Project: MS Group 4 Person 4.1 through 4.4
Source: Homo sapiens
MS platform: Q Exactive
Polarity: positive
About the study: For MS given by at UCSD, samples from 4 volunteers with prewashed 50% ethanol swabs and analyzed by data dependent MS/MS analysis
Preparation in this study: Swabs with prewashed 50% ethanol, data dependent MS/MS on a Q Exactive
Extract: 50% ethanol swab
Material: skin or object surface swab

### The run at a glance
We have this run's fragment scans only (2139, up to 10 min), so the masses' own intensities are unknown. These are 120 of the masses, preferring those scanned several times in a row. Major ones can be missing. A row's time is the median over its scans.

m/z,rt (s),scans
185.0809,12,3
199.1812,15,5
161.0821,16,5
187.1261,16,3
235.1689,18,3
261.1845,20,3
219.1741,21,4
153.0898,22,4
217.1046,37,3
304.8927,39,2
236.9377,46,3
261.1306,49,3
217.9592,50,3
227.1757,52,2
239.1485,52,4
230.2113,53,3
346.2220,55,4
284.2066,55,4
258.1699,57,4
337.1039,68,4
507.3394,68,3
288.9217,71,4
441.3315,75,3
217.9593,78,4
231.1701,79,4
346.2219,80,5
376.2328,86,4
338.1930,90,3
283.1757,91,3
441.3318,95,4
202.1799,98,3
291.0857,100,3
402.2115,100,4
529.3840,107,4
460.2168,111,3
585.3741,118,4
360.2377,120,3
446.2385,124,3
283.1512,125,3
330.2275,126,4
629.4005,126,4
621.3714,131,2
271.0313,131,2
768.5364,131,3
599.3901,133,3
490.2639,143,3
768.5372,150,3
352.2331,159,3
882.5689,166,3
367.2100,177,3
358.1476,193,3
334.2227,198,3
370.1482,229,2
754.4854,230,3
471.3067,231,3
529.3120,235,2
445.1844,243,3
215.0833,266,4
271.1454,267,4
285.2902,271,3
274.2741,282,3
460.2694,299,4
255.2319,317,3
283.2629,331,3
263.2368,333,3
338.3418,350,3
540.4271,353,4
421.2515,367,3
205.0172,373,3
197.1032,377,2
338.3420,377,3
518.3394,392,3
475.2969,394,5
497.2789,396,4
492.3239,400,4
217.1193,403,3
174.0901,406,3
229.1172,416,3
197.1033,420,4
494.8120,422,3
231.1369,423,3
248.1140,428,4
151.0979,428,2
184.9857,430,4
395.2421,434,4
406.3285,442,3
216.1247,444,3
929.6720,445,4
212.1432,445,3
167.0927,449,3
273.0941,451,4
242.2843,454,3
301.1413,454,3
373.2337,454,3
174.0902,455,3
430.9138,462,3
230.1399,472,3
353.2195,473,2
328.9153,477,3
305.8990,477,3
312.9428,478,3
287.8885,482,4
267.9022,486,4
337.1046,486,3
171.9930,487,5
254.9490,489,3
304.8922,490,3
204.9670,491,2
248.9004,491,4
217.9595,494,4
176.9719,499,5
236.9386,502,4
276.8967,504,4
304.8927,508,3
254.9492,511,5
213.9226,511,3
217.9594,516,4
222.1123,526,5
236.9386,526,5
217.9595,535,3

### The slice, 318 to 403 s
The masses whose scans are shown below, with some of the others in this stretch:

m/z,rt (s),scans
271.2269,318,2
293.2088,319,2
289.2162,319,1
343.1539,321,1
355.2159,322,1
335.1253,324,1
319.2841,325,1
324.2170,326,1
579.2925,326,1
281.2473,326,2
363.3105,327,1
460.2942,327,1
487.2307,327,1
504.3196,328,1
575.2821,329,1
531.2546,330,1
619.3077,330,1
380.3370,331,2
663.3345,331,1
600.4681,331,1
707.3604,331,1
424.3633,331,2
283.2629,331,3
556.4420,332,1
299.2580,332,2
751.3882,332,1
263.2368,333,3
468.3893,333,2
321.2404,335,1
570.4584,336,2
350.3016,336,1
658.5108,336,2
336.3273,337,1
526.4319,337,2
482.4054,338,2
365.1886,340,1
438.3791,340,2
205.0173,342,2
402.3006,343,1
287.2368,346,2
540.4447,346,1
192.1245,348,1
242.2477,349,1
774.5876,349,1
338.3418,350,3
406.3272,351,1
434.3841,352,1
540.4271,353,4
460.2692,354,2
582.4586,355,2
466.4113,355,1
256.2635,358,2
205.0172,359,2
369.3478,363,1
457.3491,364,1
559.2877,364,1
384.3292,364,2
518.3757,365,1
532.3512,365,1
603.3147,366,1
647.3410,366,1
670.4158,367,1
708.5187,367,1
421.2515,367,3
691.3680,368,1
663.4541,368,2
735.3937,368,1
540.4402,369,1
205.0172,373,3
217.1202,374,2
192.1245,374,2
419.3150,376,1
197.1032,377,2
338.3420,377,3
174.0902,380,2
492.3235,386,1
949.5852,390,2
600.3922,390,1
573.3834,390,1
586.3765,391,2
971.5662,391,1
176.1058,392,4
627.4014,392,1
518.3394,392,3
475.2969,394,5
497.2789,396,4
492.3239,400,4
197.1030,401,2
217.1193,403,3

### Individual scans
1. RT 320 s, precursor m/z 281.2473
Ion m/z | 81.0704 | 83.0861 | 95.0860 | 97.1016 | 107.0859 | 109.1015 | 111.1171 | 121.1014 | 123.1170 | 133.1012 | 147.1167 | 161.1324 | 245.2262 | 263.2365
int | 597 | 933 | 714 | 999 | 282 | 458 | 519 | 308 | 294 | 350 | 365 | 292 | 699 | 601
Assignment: The ion is C18H33O2+. (p = 1.00). Class: Fatty Acyls.
Fragment ions: 81.0704 C6H9+; 83.0861 C6H11+; 95.0860 C7H11+; 97.1016 C7H13+; 107.0859 C8H11+; 109.1015 C8H13+; 111.1171 C8H15+; 121.1014 C9H13+; 133.1012 C10H13+; 147.1167 C11H15+; 245.2262 C18H29+ (loss of 2 H2O)

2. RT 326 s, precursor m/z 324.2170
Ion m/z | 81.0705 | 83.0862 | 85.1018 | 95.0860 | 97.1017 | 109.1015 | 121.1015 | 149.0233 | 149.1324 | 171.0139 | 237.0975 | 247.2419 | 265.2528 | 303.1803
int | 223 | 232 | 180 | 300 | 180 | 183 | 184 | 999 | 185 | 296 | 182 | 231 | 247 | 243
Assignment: C18H30NO4+; most likely C18H26O4 as [M+NH4]+. No structure assigned. (p = 0.95). Class: Benzene and substituted derivatives.
Ranked candidates for C18H26O4 [M+NH4]+: Dipentyl phthalate, CCCCCOC(=O)c1ccccc1C(=O)OCCCCC 6%; 1-O-butyl 2-O-hexyl benzene-1,2-dicarboxylate, CCCCCCOC(=O)c1ccccc1C(=O)OCCCC 5%; CCCCOC(=O)c1ccccc1C(=O)OCC(CC)CC 4%; something else 85%
Fragment ions: 81.0705 C6H9+; 83.0862 C6H11+; 85.1018 C6H13+; 95.0860 C7H11+; 97.1017 C7H13+; 109.1015 C8H13+; 121.1015 C9H13+; 149.0233 C8H5O3+; 149.1324 C11H17+

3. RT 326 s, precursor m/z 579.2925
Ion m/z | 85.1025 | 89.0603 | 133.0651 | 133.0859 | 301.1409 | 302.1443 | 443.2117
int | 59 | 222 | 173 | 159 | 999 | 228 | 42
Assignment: The ion is C32H44NaO8+. (p = 0.91).
Fragment ions: 133.0651 C9H9O+; 301.1409 C16H22NaO4+

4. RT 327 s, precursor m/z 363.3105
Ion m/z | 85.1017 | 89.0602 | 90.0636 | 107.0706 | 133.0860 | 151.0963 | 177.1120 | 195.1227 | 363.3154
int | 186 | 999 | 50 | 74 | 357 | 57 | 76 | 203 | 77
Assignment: The ion is C20H43O5+. (p = 1.00). Class: Organooxygen compounds.
Fragment ions: 85.1017 C6H13+; 107.0706 C4H11O3+; 151.0963 C6H15O4+; 195.1227 C8H19O5+; 363.3154 C20H43O5+ precursor

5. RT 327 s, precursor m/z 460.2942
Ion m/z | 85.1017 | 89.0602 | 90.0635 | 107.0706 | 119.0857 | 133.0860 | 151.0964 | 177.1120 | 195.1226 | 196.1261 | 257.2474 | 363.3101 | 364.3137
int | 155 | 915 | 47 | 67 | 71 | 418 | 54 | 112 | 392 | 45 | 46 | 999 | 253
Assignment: Likely CCCCCCCCCCCCOCCOCCOCCOCCOS(=O)(=O)O or a close isomer (C20H42O8S, [M+NH4]+). (p = 0.74). Class: Organic sulfuric acids and derivatives.
Fragment ions: 85.1017 C6H13+; 89.0602 C4H9O2+; 107.0706 C4H11O3+; 119.0857 C9H11+; 133.0860 C6H13O3+; 151.0964 C6H15O4+; 177.1120 C8H17O4+; 195.1226 C8H19O5+; 257.2474 C16H33O2+; 363.3101 C20H43O5+ (loss of H3NO3S)

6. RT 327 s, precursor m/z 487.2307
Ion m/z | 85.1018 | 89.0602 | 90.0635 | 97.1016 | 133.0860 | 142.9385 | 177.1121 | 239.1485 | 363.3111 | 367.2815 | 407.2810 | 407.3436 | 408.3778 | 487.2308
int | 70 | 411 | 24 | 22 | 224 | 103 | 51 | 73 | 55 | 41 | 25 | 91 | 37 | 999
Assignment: Elutes with scan 5, and the two masses fit one molecule, C20H42O8S, as [M+NH4]+ there and [M+2Na-H]+ here. From this scan alone: Small ions: 133.0860 C6H13O3+, 97.1016 C7H13+, 89.0602 C4H9O2+, 85.1018 C6H13+. Possible markers: 133.0860 (polyethylene glycol unit), 89.0602 (polyethylene glycol unit). Formula: undetermined. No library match.

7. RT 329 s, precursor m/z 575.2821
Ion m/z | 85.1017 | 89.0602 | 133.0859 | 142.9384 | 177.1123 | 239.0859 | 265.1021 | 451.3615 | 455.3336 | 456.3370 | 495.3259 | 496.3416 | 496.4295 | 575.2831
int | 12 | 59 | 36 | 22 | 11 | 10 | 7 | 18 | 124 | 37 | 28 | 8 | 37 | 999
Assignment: Mass differences fit SO3 to 495.3259. Small ions: 133.0859 C6H13O3+, 89.0602 C4H9O2+, 85.1017 C6H13+. Possible markers: 133.0859 (polyethylene glycol unit), 89.0602 (polyethylene glycol unit). Formula: undetermined. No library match.

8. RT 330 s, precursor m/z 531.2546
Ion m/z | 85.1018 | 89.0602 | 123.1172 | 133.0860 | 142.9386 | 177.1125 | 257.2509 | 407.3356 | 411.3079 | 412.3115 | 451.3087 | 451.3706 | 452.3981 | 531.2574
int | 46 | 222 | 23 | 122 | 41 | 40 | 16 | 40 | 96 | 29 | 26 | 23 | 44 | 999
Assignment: Small ions: 133.0860 C6H13O3+, 89.0602 C4H9O2+, 85.1018 C6H13+. Possible markers: 133.0860 (polyethylene glycol unit), 89.0602 (polyethylene glycol unit). Formula: undetermined. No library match.

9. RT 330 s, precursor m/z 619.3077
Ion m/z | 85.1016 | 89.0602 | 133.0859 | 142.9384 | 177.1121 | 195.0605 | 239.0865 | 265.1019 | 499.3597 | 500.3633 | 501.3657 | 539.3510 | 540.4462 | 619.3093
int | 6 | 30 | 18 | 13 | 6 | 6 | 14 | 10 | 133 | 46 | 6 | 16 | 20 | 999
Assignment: Mass differences fit SO3 to 539.3510. Small ions: 133.0859 C6H13O3+, 89.0602 C4H9O2+. Possible markers: 89.0602 (polyethylene glycol unit). Formula: undetermined. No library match.

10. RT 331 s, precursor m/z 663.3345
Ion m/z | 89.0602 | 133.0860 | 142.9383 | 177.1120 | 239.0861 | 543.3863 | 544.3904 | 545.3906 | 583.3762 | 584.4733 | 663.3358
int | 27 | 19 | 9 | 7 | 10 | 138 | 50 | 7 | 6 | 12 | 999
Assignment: Small ions: 133.0860 C6H13O3+, 89.0602 C4H9O2+. Possible markers: 89.0602 (polyethylene glycol unit). Formula: undetermined. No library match.

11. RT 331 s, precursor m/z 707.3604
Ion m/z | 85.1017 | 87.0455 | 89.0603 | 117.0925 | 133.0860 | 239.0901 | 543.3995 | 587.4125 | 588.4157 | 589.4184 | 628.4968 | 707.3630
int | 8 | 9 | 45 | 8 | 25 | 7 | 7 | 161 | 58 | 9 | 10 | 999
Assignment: Small ions: 133.0860 C6H13O3+, 89.0603 C4H9O2+. Possible markers: 133.0860 (polyethylene glycol unit), 89.0603 (polyethylene glycol unit). Formula: undetermined. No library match.

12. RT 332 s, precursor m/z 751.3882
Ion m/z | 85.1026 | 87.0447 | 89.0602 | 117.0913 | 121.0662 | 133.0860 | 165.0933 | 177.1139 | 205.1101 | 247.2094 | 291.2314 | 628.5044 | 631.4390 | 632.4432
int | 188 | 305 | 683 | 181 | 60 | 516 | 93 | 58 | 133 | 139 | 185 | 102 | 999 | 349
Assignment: Small ions: 133.0860 C6H13O3+, 117.0913 C6H13O2+, 89.0602 C4H9O2+, 87.0447 C4H7O2+. Possible markers: 133.0860 (polyethylene glycol unit), 89.0602 (polyethylene glycol unit). Formula: undetermined. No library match.

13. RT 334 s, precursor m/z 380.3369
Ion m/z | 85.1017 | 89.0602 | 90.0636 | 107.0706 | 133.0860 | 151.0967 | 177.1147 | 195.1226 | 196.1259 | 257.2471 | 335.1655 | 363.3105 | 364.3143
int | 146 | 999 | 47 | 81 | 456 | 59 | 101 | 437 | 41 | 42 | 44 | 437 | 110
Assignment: Likely 3,6,9,12-Tetraoxatetracosan-1-ol, CCCCCCCCCCCCOCCOCCOCCOCCO or a close isomer (C20H42O5, [M+NH4]+). (p = 0.82). Class: Organooxygen compounds.
Fragment ions: 85.1017 C6H13+; 107.0706 C4H11O3+; 151.0967 C6H15O4+; 195.1226 C8H19O5+; 363.3105 C20H43O5+ (loss of NH3)

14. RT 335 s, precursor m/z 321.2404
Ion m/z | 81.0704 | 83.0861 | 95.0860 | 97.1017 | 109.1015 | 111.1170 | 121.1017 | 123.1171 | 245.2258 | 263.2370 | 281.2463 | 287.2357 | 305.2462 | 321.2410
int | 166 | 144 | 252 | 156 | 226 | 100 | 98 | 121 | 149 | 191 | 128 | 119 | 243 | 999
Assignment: C18H34NaO3+; most likely C18H34O3 as [M+Na]+. No structure assigned. (p = 0.76).
Ranked candidates for C18H34O3 [M+Na]+: FA 18:1+1O, CCCCCCCCC1OC1CCCCCCCC(=O)O 10%; something else 90%
Fragment ions: 81.0704 C6H9+; 83.0861 C6H11+; 95.0860 C7H11+; 97.1017 C7H13+; 109.1015 C8H13+; 111.1170 C8H15+; 121.1017 C9H13+; 263.2370 C18H31O+; 321.2410 C18H34NaO3+ precursor

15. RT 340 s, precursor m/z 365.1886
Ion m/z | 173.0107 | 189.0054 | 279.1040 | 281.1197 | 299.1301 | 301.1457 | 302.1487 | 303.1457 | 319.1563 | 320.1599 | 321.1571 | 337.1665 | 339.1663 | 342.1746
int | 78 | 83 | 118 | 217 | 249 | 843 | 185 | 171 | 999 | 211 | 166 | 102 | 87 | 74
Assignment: Formula: undetermined. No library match.

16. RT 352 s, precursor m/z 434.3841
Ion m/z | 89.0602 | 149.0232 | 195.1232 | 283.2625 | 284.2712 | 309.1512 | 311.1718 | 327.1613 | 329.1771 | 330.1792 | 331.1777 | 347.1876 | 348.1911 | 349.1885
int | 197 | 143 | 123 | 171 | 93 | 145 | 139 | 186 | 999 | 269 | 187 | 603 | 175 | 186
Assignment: Best ion formula, uncertain: C24H52NO5+. This scan alone may not settle the call. Some main peaks are unassigned, so the spectrum may be mixed.

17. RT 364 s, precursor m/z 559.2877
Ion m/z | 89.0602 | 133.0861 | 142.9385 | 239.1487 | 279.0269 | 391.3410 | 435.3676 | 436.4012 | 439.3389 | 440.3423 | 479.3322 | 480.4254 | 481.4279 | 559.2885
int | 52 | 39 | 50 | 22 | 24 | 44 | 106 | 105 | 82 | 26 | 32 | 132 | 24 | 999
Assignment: Mass differences fit SO3 to 479.3322. Small ions: 133.0861 C6H13O3+, 89.0602 C4H9O2+. Possible markers: 133.0861 (polyethylene glycol unit), 89.0602 (polyethylene glycol unit). Formula: undetermined. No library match.

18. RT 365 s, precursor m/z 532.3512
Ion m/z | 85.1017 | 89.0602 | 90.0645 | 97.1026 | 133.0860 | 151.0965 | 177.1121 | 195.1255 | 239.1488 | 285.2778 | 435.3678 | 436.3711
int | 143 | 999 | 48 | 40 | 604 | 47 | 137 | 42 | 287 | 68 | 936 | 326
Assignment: [M+NH4]+ of C24H50O9S; a weak lead is CCCCCCCCCCCCCCOCCOCCOCCOCCOCCOS(=O)(=O)O or something close to it. (p = 0.59). Class: Organic sulfuric acids and derivatives.
Fragment ions: 85.1017 C6H13+; 89.0602 C4H9O2+; 133.0860 C6H13O3+; 151.0965 C6H15O4+; 177.1121 C8H17O4+; 239.1488 C10H23O6+; 435.3678 C24H51O6+ (loss of H3NO3S)

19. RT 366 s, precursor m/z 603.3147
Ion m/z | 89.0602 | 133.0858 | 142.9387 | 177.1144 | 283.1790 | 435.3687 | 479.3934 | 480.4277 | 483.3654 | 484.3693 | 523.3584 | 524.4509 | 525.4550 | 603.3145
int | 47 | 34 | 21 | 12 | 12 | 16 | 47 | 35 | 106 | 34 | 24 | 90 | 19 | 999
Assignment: Mass differences fit SO3 to 523.3584. Small ions: 133.0858 C6H13O3+, 89.0602 C4H9O2+. Possible markers: 133.0858 (polyethylene glycol unit), 89.0602 (polyethylene glycol unit). Formula: undetermined. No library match.

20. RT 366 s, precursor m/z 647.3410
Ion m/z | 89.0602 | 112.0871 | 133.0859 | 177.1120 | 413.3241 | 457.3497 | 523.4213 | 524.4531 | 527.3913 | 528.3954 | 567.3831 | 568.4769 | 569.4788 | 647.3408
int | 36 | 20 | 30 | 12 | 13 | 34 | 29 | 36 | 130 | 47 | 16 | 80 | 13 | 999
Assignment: Small ions: 133.0859 C6H13O3+, 112.0871 C5H10N3+, 89.0602 C4H9O2+. Possible markers: 133.0859 (polyethylene glycol unit), 89.0602 (polyethylene glycol unit). Formula: undetermined. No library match.

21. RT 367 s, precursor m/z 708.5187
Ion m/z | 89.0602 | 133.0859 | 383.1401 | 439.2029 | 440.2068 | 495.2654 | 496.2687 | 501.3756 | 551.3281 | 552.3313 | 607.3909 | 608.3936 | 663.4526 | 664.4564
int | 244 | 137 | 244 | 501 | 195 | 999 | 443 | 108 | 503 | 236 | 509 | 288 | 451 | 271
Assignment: Small ions: 133.0859 C6H13O3+, 89.0602 C4H9O2+. Possible markers: 89.0602 (polyethylene glycol unit). Formula: undetermined. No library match.

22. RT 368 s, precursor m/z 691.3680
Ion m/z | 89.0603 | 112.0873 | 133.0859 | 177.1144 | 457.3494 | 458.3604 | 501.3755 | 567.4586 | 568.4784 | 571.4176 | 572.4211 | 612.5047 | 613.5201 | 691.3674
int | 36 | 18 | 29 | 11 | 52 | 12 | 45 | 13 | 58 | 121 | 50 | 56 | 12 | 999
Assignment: Small ions: 133.0859 C6H13O3+, 112.0873 C5H10N3+, 89.0603 C4H9O2+. Possible markers: 133.0859 (polyethylene glycol unit), 89.0603 (polyethylene glycol unit). Formula: undetermined. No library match.

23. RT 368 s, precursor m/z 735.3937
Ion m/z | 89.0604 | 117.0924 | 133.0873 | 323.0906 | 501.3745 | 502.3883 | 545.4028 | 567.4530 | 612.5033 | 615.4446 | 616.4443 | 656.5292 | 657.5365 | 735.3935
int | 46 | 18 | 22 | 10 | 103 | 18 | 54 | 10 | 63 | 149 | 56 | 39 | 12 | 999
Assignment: Small ions: 89.0604 C4H9O2+. Possible markers: 89.0604 (polyethylene glycol unit). Formula: undetermined. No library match.

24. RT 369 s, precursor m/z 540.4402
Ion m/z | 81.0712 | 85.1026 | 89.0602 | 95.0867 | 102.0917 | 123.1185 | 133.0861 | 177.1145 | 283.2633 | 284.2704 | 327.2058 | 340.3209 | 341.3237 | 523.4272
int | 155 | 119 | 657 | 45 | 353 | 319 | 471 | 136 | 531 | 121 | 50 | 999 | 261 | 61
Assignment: Small ions: 133.0861 C6H13O3+, 102.0917 C5H12NO+, 89.0602 C4H9O2+. Possible markers: 133.0861 (polyethylene glycol unit), 89.0602 (polyethylene glycol unit). Formula: undetermined. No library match.

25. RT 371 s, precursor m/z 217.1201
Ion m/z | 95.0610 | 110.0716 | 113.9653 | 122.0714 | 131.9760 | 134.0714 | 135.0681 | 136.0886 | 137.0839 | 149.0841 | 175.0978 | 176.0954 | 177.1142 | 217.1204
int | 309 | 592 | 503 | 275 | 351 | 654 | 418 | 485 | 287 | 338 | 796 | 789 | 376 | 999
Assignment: Best ion formula, uncertain: C10H13N6+. This spectrum alone may not be enough to confirm it.

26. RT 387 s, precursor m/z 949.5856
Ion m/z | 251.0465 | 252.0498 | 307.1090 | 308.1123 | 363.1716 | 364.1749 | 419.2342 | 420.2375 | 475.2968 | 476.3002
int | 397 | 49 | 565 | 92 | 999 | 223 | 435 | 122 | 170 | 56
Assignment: Best ion formula, uncertain: C56H87O8P2+. (p = 0.68).
Fragment ions: 251.0465 C12H12O4P+; 307.1090 C16H20O4P+

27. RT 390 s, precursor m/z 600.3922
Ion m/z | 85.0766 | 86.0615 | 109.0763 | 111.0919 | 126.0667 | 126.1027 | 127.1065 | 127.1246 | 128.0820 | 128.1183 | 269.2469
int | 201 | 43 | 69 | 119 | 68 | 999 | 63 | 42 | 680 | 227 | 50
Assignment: Small ions: 128.1183 C6H14N3+, 128.0820 C5H10N3O+, 126.1027 C6H12N3+, 126.0667 C5H8N3O+, 111.0919 C6H11N2+, 109.0763 C6H9N2+, 85.0766 C4H9N2+. Formula: undetermined. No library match.

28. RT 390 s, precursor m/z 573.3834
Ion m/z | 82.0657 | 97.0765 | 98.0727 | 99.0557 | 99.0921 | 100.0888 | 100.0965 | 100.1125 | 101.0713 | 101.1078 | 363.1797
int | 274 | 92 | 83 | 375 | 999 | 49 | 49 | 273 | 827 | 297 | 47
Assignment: Small ions: 101.1078 C5H13N2+, 101.0713 C4H9N2O+, 100.1125 C6H14N+, 99.0921 C5H11N2+, 99.0557 C4H7N2O+, 97.0765 C5H9N2+, 82.0657 C5H8N+. Candidate ion formulas, none certain: C40H49N2O+, score 0.37. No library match.

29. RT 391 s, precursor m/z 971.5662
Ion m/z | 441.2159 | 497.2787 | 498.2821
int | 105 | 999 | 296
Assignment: Tentatively bis(2,4-ditert-butylphenyl) hydrogen phosphate, CC(C)(C)c1ccc(OP(=O)(O)Oc2ccc(C(C)(C)C)cc2C(C)(C)C)c(C(C)(C)C)c1 (C28H43O4P, [2M+Na]+). This ion alone may not settle the call. (p = 0.53).
Fragment ions: 441.2159 C17H40NaO7P2+

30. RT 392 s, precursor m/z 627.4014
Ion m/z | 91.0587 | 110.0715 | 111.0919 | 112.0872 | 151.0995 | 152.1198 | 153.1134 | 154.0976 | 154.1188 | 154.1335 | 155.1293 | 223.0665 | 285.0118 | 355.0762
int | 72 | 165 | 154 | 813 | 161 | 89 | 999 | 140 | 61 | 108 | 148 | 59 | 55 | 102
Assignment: Small ions: 155.1293 C7H15N4+, 154.0976 C7H12N3O+, 153.1134 C7H13N4+, 112.0872 C5H10N3+, 111.0919 C6H11N2+, 110.0715 C5H8N3+. Possible markers: 110.0715 (histidine immonium). Formula: undetermined. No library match.

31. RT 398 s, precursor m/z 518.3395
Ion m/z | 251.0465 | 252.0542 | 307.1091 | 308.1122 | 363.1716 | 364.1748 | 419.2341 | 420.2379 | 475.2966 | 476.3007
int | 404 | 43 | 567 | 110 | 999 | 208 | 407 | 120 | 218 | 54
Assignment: Best ion formula, uncertain: C30H49NO4P+. (p = 0.70).
Fragment ions: 251.0465 C12H12O4P+; 307.1091 C16H20O4P+; 363.1716 C20H28O4P+; 419.2341 C24H36O4P+ (loss of C6H13N); 475.2966 C28H44O4P+ (loss of C2H5N)

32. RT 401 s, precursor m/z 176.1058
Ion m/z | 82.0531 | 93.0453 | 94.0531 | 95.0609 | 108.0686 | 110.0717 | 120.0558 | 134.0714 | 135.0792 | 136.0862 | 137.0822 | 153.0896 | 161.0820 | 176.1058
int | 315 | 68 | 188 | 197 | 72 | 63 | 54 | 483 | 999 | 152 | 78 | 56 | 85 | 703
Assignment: Small ions: 137.0822 C6H9N4+, 134.0714 C7H8N3+, 120.0558 C6H6N3+, 110.0717 C5H8N3+. Formula: undetermined. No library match.

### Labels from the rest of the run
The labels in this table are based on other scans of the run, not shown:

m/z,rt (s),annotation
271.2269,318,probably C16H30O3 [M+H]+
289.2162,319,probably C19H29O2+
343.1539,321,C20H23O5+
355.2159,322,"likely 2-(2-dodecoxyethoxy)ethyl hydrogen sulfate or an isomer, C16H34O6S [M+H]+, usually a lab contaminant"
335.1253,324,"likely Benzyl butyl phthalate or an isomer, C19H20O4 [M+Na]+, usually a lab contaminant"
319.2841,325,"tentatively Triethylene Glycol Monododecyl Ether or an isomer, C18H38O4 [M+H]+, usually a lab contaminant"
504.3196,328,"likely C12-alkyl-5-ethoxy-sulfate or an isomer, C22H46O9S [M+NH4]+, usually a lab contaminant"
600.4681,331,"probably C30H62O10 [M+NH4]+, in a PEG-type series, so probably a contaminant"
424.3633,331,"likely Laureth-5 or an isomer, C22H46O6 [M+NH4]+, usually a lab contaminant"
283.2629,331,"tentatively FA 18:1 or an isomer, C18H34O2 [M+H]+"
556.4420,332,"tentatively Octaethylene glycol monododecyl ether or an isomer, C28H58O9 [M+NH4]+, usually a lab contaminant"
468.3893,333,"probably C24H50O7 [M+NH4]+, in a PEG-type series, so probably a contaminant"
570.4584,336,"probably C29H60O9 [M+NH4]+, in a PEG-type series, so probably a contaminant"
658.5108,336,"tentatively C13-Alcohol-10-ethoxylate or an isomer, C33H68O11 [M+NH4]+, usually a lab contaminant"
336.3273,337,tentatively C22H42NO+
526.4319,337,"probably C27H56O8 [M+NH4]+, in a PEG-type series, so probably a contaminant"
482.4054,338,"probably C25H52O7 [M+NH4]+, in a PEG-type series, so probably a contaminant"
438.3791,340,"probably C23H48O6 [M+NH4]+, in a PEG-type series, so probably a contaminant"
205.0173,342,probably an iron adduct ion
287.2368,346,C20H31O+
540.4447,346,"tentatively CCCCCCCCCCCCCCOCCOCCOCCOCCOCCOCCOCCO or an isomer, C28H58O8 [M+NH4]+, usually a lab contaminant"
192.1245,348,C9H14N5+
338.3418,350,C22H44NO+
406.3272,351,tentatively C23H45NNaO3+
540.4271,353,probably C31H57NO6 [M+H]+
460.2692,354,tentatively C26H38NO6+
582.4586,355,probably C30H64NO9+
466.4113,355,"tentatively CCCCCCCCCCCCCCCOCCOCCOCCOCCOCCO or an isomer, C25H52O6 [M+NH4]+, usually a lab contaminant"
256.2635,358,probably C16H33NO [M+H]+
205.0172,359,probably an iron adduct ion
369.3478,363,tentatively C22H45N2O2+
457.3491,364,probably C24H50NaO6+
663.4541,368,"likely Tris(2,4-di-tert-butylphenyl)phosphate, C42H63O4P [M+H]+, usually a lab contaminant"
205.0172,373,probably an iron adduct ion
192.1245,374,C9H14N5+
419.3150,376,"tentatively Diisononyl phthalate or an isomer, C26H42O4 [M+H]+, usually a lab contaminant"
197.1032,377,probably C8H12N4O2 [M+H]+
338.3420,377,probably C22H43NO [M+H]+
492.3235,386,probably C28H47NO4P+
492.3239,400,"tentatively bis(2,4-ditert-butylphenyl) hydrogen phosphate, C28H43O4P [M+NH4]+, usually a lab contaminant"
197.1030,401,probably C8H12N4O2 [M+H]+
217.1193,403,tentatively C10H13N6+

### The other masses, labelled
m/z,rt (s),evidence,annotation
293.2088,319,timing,probably [M+Na]+ of the molecule that gives 271.2269 (C16H30O3)
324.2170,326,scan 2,probably C18H26O4 [M+NH4]+
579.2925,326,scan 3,C32H44NaO8+
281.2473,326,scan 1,C18H33O2+
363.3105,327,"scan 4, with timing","probably [M+H]+ of the molecule that gives 380.3370 (likely 3,6,9,12-Tetraoxatetracosan-1-ol or an isomer), usually a lab contaminant"
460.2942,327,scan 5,"likely CCCCCCCCCCCCOCCOCCOCCOCCOS(=O)(=O)O or an isomer, C20H42O8S [M+NH4]+, usually a lab contaminant"
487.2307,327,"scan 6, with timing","probably [M+2Na-H]+ of the molecule that gives 460.2942 (likely CCCCCCCCCCCCOCCOCCOCCOCCOS(=O)(=O)O or an isomer), usually a lab contaminant"
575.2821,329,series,"probably a PEG-type polymer or detergent, in a series with steps of C2H4O"
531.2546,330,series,"probably a PEG-type polymer or detergent, in a series with steps of C2H4O"
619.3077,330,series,"probably a PEG-type polymer or detergent, in a series with steps of C2H4O"
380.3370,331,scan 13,"likely 3,6,9,12-Tetraoxatetracosan-1-ol or an isomer, C20H42O5 [M+NH4]+, usually a lab contaminant"
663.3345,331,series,"probably a PEG-type polymer or detergent, in a series with steps of C2H4O"
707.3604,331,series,"probably a PEG-type polymer or detergent, in a series with steps of C2H4O"
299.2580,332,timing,probably [M+H]+ of the molecule that gives 321.2404 (C18H34O3)
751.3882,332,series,"probably a PEG-type polymer or detergent, in a series with steps of C2H4O"
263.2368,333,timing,probably [M+H-2H2O]+ of the molecule that gives 321.2404 (C18H34O3)
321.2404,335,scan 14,probably C18H34O3 [M+Na]+
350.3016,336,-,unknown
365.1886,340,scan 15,unknown
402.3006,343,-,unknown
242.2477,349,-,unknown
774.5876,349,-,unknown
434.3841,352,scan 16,tentatively C24H52NO5+ (the spectrum may be mixed)
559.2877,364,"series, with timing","probably [M+2Na-H]+ of the molecule that gives 532.3512 (tentatively CCCCCCCCCCCCCCOCCOCCOCCOCCOCCOS(=O)(=O)O or an isomer), usually a lab contaminant"
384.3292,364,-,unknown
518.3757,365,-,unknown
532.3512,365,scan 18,"tentatively CCCCCCCCCCCCCCOCCOCCOCCOCCOCCOS(=O)(=O)O or an isomer, C24H50O9S [M+NH4]+, usually a lab contaminant"
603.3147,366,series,"probably a PEG-type polymer or detergent, in a series with steps of C2H4O"
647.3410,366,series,"probably a PEG-type polymer or detergent, in a series with steps of C2H4O"
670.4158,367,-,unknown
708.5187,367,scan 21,unknown
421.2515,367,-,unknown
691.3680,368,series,"probably a PEG-type polymer or detergent, in a series with steps of C2H4O"
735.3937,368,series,"probably a PEG-type polymer or detergent, in a series with steps of C2H4O"
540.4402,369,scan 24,unknown
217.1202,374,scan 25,tentatively C10H13N6+
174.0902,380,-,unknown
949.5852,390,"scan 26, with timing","probably [2M+H]+ of the molecule that gives 971.5662 (C28H43O4P), usually a lab contaminant"
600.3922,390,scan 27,unknown
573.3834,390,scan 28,unknown
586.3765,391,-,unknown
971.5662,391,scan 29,"tentatively bis(2,4-ditert-butylphenyl) hydrogen phosphate, C28H43O4P [2M+Na]+, usually a lab contaminant"
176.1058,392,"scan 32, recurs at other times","unknown (perhaps background, or a peak's tail)"
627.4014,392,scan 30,unknown
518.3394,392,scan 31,tentatively C30H49NO4P+
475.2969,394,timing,"probably [M+H]+ of the molecule that gives 971.5662 (C28H43O4P), usually a lab contaminant"
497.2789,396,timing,"probably [M+Na]+ of the molecule that gives 492.3239 (C28H43O4P), usually a lab contaminant"

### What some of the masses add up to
- At 318 s, 2 masses probably come from one molecule, C16H30O3: 271.2269 [M+H]+ and 293.2088 [M+Na]+.
- At 327 s, 2 masses probably come from one molecule, likely CCCCCCCCCCCCOCCOCCOCCOCCOS(=O)(=O)O or an isomer (C20H42O8S), usually a lab contaminant: 460.2942 [M+NH4]+ and 487.2307 [M+2Na-H]+.
- At 331 s, 2 masses probably come from one molecule, likely 3,6,9,12-Tetraoxatetracosan-1-ol or an isomer (C20H42O5), usually a lab contaminant: 380.3370 [M+NH4]+ and 363.3105 [M+H]+.
- At 335 s, 3 masses probably come from one molecule, C18H34O3: 321.2404 [M+Na]+, 299.2580 [M+H]+ and 263.2368 [M+H-2H2O]+.
- At 365 s, 2 masses probably come from one molecule, tentatively CCCCCCCCCCCCCCOCCOCCOCCOCCOCCOS(=O)(=O)O or an isomer (C24H50O9S), usually a lab contaminant: 532.3512 [M+NH4]+ and 559.2877 [M+2Na-H]+.
- At 391 s, 3 masses probably come from one molecule, tentatively bis(2,4-ditert-butylphenyl) hydrogen phosphate (C28H43O4P), usually a lab contaminant: 971.5662 [2M+Na]+, 475.2969 [M+H]+ and 949.5852 [2M+H]+.
- At 400 s, 2 masses probably come from one molecule, tentatively bis(2,4-ditert-butylphenyl) hydrogen phosphate (C28H43O4P), usually a lab contaminant: 492.3239 [M+NH4]+ and 497.2789 [M+Na]+.